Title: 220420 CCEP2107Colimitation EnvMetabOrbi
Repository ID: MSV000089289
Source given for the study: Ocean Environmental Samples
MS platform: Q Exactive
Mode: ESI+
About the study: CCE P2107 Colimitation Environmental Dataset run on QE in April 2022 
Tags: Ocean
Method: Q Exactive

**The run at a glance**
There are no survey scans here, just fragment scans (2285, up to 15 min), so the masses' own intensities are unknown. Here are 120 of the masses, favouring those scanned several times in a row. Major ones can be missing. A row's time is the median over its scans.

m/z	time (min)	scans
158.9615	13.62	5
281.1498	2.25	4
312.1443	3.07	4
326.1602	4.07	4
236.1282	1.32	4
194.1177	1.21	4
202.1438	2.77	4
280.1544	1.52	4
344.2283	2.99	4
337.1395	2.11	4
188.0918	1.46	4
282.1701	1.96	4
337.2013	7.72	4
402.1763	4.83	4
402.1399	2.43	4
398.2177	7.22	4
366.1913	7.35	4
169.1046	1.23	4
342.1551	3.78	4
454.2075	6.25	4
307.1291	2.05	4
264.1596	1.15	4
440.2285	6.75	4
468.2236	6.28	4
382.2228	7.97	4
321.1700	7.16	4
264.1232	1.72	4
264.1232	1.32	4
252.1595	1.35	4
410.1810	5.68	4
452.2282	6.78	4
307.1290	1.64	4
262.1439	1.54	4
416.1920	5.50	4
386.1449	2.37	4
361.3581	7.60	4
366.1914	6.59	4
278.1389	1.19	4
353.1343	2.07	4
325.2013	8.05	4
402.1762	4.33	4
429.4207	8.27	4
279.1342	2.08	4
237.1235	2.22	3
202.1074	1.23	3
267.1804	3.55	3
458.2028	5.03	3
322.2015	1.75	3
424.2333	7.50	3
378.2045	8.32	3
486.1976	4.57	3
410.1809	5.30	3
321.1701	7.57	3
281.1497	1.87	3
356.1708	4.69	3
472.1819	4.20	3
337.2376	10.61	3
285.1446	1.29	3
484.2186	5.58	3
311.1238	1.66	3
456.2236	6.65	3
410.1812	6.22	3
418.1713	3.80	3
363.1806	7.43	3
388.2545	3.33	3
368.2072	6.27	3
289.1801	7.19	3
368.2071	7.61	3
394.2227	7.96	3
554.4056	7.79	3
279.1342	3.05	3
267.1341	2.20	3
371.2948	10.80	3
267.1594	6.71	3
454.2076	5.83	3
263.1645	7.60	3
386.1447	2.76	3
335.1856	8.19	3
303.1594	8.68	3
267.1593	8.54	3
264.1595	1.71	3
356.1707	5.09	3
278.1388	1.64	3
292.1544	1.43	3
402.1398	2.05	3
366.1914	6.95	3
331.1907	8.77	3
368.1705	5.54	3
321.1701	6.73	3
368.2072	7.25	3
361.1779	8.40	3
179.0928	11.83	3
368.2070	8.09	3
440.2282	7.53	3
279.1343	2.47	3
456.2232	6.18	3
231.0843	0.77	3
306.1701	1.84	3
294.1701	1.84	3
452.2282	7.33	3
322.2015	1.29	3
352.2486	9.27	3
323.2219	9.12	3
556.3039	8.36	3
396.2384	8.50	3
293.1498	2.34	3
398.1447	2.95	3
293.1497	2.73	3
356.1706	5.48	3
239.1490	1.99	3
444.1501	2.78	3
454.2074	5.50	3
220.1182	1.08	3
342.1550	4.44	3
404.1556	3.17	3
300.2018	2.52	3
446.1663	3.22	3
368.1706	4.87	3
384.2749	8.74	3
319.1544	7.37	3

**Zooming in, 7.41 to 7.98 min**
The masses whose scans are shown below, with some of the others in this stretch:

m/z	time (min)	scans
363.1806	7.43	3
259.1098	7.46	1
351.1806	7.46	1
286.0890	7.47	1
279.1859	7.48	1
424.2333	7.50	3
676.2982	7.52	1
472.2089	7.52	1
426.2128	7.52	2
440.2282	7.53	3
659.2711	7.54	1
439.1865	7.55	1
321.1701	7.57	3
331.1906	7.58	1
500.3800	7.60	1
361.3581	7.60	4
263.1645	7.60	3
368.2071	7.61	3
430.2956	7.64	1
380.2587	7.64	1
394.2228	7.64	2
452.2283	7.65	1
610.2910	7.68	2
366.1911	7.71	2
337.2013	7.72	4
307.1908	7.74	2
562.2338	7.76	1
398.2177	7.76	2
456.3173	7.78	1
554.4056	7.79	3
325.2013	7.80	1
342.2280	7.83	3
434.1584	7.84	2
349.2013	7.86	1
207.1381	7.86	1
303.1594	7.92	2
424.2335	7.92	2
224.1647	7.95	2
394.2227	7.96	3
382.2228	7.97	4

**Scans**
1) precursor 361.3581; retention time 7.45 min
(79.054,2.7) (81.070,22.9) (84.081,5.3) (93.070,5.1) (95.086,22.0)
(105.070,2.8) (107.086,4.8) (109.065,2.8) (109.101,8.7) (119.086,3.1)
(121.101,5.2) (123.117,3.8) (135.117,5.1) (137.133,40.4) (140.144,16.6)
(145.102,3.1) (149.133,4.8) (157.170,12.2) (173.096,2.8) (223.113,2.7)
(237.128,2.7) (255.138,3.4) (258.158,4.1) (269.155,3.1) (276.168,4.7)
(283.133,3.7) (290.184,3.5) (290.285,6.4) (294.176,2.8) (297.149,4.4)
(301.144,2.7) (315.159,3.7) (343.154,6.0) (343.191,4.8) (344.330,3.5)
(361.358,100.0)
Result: Ion C24H45N2+, likely [M+H]+ of C24H44N2; structure open. Confidence 0.90.
Structure candidates for C24H44N2 [M+H]+, most likely first:
  CC(C)=CCCC(C)=CCCC(C)=CCN(CC=C(C)C)CCCCN (in silico) (21%)
  other (79%)

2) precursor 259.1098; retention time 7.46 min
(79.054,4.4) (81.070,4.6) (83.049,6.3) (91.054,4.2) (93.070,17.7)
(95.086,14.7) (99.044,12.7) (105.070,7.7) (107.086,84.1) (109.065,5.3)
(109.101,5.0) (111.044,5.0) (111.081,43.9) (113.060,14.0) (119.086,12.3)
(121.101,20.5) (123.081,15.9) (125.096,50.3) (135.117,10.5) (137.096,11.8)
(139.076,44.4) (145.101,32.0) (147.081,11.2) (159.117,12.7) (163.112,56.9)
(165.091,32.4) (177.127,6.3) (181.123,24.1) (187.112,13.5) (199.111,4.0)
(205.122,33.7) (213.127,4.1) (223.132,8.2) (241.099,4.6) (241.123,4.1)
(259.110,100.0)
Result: Candidate ion formulas, none certain: C12H20O4P+, score 0.76; C13H20ClO3+, score 0.17. If C12H20O4P+: assigned ions: 163.112 C11H15O+, 125.096 C8H13O+, 107.086 C8H11+.

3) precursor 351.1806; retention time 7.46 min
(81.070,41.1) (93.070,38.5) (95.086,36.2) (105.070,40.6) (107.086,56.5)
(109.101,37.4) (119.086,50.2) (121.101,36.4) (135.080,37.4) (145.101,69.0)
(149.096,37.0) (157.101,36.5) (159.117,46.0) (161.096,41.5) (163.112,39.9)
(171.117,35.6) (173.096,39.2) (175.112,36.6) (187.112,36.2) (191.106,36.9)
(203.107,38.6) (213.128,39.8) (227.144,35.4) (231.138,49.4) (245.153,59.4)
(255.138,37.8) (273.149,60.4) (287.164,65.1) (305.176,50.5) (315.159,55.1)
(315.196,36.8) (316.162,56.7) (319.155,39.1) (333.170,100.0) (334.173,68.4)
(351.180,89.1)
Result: Neutral losses: H2O to 333.170, 2 H2O to 315.159, CH2O2 to 305.176, CH2O2 + H2O to 287.164. Fragments: 333.170 C19H25O5+, 287.164 C18H23O3+, 273.149 C17H21O3+, 245.153 C16H21O2+, 145.101 C11H13+, 107.086 C8H11+. Ion C19H27O6+, likely [M+H]+ of C19H26O6; structure open. Confidence 0.87.

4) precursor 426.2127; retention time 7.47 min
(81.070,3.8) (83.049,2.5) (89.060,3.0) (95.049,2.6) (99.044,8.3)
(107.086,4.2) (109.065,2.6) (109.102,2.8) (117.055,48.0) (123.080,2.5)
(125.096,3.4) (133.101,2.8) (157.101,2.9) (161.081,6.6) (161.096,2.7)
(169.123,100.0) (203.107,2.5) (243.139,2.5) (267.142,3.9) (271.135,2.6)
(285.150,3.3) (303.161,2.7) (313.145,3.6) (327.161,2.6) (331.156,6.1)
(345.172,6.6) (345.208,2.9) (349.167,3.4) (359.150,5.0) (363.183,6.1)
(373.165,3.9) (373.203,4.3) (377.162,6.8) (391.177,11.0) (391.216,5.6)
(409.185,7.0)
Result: Neutral losses: H2O + NH3 to 391.177. Fragments: 409.185 C21H29O8+, 391.177 C21H27O7+, 169.123 C10H17O2+, 161.081 C7H13O4+, 117.055 C5H9O3+, 99.044 C5H7O2+. Ion C21H32NO8+, likely [M+NH4]+ of C21H28O8; structure open. Confidence 0.86.

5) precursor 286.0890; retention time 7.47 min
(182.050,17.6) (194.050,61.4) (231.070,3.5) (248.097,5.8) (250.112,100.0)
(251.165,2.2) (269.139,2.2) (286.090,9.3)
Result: Neutral losses: HCl to 250.112. Ion C11H17ClN5S+, likely [M+H]+ of C11H16ClN5S; structure open. Confidence 0.74.

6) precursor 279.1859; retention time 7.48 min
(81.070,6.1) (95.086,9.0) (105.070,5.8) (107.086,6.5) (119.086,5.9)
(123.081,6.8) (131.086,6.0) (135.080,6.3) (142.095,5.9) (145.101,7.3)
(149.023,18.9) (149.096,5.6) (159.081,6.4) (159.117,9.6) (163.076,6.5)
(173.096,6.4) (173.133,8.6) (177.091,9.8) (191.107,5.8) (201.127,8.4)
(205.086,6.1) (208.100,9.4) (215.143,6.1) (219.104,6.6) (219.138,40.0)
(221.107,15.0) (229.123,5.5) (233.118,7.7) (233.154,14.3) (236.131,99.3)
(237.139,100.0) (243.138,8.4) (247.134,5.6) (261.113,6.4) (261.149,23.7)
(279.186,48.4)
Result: Neutral losses: C3H6 to 237.139. Ion formula probably C19H23N2+. This scan alone may not settle the call. Confidence 0.82.

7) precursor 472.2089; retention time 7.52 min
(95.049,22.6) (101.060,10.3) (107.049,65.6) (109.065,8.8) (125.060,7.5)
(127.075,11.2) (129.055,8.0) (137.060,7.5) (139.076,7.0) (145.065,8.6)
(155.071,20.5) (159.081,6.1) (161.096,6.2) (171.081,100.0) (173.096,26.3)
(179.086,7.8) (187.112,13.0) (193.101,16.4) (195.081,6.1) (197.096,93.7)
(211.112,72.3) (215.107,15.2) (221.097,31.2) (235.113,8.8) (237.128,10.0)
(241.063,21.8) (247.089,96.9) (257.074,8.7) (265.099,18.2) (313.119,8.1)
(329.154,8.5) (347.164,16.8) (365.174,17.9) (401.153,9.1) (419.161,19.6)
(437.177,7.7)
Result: Fragments: 247.089 C15H16ClO+, 221.097 C16H13O+, 211.112 C15H15O+, 197.096 C14H13O+, 171.081 C12H11O+, 107.049 C7H7O+. Ion formula probably C23H35ClNO7+. Confidence 0.65.

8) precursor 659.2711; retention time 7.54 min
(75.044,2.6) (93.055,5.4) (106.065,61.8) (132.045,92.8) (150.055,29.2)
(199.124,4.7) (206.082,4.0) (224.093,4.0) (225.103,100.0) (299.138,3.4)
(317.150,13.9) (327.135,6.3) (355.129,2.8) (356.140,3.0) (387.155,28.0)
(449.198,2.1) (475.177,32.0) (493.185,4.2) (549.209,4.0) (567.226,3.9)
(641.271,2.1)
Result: Assigned product ions: 225.103 C14H13N2O+, 132.045 C8H6NO+, 106.065 C7H8N+. Ion C35H39N4O9+, likely [M+H]+ of C35H38N4O9; structure open. Confidence 0.91.
Structure candidates for C35H38N4O9 [M+H]+, most likely first:
  O=C(Nc1ccc(Cc2ccc(NC(=O)OCC(O)CO)cc2)cc1)Nc1ccc(Cc2ccc(NC(=O)OCC(O)CO)cc2)cc1 (in silico) (20%)
  other (80%)

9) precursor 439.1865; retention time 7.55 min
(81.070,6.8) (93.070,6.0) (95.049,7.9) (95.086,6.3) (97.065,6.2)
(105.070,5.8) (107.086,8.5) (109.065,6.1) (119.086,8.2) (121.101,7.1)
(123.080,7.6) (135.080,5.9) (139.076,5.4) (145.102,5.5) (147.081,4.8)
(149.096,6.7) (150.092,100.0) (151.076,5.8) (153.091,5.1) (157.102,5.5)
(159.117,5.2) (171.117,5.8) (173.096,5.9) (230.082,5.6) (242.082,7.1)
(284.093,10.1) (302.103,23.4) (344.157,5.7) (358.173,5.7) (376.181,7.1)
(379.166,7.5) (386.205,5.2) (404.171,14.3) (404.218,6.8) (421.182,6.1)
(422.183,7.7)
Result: Assigned product ions: 302.103 C16H16NO5+, 284.093 C16H14NO4+, 150.092 C9H12NO+. Ion formula probably C24H27N2O6+. Confidence 0.75.

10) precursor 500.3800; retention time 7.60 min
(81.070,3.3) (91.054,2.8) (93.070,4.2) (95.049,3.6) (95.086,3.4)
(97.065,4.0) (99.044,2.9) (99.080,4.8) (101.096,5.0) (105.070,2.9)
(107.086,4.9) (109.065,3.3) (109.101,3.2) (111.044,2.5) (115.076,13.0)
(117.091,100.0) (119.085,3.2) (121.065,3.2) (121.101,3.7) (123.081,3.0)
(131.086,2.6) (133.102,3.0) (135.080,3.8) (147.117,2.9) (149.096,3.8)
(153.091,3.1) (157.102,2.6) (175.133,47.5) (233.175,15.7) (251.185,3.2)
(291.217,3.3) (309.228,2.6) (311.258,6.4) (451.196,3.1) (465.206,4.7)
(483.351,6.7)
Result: [M+NH4]+ of C24H50O9, probably PPG (8), CC(O)COC(C)COC(C)COC(C)COC(C)COC(C)COC(C)COC(C)CO. Confidence 0.74.
Structure candidates for C24H50O9 [M+NH4]+, most likely first:
  PPG (8), CC(O)COC(C)COC(C)COC(C)COC(C)COC(C)COC(C)COC(C)CO (74%)
  OCCCOCCCOCCCOCCCOCCCOCCCOCCCOCCCO (5%)
  CC(O)COC(C)COC(C)COC(C)COCC(C)OCC(C)OCC(C)OCC(C)O (4%)
  other (17%)

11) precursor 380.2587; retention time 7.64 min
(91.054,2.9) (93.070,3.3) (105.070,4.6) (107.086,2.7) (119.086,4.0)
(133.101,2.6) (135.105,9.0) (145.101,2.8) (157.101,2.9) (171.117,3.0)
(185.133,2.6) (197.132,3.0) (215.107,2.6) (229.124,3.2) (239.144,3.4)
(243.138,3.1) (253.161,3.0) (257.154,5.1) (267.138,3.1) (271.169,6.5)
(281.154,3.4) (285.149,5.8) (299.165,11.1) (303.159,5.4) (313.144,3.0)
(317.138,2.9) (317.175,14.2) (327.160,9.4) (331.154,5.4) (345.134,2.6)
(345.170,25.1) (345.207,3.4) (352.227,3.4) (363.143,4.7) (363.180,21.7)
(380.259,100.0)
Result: Neutral losses: C2H4 to 352.227. By mass alone: 171.117 C13H15+, 119.086 C9H11+, 105.070 C8H9+, 93.070 C7H9+, 91.054 C7H7+.

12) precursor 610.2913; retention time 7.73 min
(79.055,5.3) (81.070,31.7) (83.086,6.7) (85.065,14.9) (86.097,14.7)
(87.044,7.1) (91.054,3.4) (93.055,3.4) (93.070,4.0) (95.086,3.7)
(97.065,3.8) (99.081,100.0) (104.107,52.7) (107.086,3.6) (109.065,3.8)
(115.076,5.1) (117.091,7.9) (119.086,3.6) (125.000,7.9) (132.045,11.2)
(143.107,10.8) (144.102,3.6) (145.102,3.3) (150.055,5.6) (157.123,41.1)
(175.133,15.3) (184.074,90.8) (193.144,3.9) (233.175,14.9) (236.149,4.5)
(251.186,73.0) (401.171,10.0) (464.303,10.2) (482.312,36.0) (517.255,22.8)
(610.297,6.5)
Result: By mass alone: 157.123 C9H17O2+, 104.107 C5H14NO+, 99.081 C6H11O+, 85.065 C5H9O+, 81.070 C6H9+.

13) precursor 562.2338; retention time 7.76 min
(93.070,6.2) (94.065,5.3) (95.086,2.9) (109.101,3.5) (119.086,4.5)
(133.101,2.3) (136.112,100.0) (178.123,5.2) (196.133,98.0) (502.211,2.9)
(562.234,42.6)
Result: Candidate ion formulas, none certain: C21H40NO16+, score 0.57; C34H32N3O5+, score 0.11. If C21H40NO16+: peaks explained: 196.133 C11H18NO2+, 178.123 C11H16NO+, 119.086 C9H11+, 93.070 C7H9+.

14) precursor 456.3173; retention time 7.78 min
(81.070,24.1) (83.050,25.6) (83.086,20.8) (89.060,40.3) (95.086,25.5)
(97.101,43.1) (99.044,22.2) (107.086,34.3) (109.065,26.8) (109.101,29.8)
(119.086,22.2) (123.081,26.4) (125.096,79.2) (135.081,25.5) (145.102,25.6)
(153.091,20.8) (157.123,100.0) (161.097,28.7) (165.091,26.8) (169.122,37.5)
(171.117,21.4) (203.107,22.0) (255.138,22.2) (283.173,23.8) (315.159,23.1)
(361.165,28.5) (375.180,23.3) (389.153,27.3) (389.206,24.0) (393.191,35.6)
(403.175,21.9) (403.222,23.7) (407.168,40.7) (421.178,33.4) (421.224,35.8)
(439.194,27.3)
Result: Ion formula probably C21H46NO9+. The call may need more than this one scan. Confidence 0.60.

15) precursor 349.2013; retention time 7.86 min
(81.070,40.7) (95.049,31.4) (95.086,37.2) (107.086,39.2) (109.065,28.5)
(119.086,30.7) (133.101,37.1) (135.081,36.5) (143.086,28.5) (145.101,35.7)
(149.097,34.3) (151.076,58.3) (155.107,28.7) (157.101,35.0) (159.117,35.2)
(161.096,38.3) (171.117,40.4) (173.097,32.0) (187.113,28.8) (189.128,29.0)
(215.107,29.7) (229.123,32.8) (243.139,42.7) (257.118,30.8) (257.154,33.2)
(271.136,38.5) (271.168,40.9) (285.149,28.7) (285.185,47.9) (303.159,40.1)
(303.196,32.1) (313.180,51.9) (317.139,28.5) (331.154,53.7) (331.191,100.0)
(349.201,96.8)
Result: Neutral losses: H2O to 331.191, 2 H2O to 313.180, C2H6O to 303.159, CH2O2 + H2O to 285.185. Ion C20H29O5+, likely [M+H]+ of C20H28O5; structure open. Confidence 0.87.

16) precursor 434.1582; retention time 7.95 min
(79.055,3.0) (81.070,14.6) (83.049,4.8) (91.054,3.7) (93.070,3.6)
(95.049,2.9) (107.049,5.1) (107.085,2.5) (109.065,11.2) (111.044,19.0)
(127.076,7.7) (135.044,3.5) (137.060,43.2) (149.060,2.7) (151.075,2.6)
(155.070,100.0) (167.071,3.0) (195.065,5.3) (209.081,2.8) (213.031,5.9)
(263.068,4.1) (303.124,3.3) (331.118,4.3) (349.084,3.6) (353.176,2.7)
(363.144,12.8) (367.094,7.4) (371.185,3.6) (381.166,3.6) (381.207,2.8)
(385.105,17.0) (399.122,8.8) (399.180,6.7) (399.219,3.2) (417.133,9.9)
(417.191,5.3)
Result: Peaks explained: 155.070 C8H11O3+, 137.060 C8H9O2+. Ion C19H29ClNO8+, likely [M+NH4]+ of C19H25ClO8; structure open. Confidence 0.90.

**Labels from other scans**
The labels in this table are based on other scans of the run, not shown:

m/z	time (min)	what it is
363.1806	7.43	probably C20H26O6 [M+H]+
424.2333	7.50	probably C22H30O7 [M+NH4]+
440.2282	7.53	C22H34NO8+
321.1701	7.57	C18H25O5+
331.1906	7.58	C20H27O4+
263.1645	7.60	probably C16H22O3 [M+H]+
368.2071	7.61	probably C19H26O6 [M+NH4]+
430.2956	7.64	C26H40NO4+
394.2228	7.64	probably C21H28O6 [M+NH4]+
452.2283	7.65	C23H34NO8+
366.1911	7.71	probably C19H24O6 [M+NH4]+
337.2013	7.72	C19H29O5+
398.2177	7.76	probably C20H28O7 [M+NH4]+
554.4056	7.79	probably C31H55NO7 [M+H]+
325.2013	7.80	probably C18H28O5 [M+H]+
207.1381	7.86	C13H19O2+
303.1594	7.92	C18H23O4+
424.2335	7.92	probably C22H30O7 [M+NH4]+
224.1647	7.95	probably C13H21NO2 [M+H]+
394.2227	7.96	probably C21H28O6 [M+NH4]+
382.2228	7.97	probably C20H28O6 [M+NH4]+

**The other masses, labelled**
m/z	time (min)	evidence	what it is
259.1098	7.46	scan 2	unassigned
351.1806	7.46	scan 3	probably C19H26O6 [M+H]+
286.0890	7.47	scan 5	probably C11H16ClN5S [M+H]+
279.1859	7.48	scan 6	tentatively C19H23N2+
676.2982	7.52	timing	probably [M+NH4]+ of the molecule that gives 659.2711 (C35H38N4O9)
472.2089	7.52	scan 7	tentatively C23H35ClNO7+
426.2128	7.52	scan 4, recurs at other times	probably C21H28O8 [M+NH4]+ (perhaps background, or a peak's tail)
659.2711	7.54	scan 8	probably C35H38N4O9 [M+H]+
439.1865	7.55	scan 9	tentatively C24H27N2O6+
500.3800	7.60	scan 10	likely PPG (8), C24H50O9 [M+NH4]+, usually a lab contaminant
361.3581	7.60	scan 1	probably C24H44N2 [M+H]+
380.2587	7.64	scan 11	unassigned
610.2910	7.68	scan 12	unassigned
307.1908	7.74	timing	probably [M+H-H2O]+ of the molecule that gives 325.2013 (C18H28O5)
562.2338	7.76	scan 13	unassigned
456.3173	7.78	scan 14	tentatively C21H46NO9+
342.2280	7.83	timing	probably [M+NH4]+ of the molecule that gives 325.2013 (C18H28O5)
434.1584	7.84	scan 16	probably C19H25ClO8 [M+NH4]+
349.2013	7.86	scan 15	probably C20H28O5 [M+H]+

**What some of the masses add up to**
- At 7.54 min, 2 masses probably come from one molecule, C35H38N4O9: 659.2711 [M+H]+ and 676.2982 [M+NH4]+.
- At 7.80 min, 3 masses probably come from one molecule, C18H28O5: 325.2013 [M+H]+, 342.2280 [M+NH4]+ and 307.1908 [M+H-H2O]+.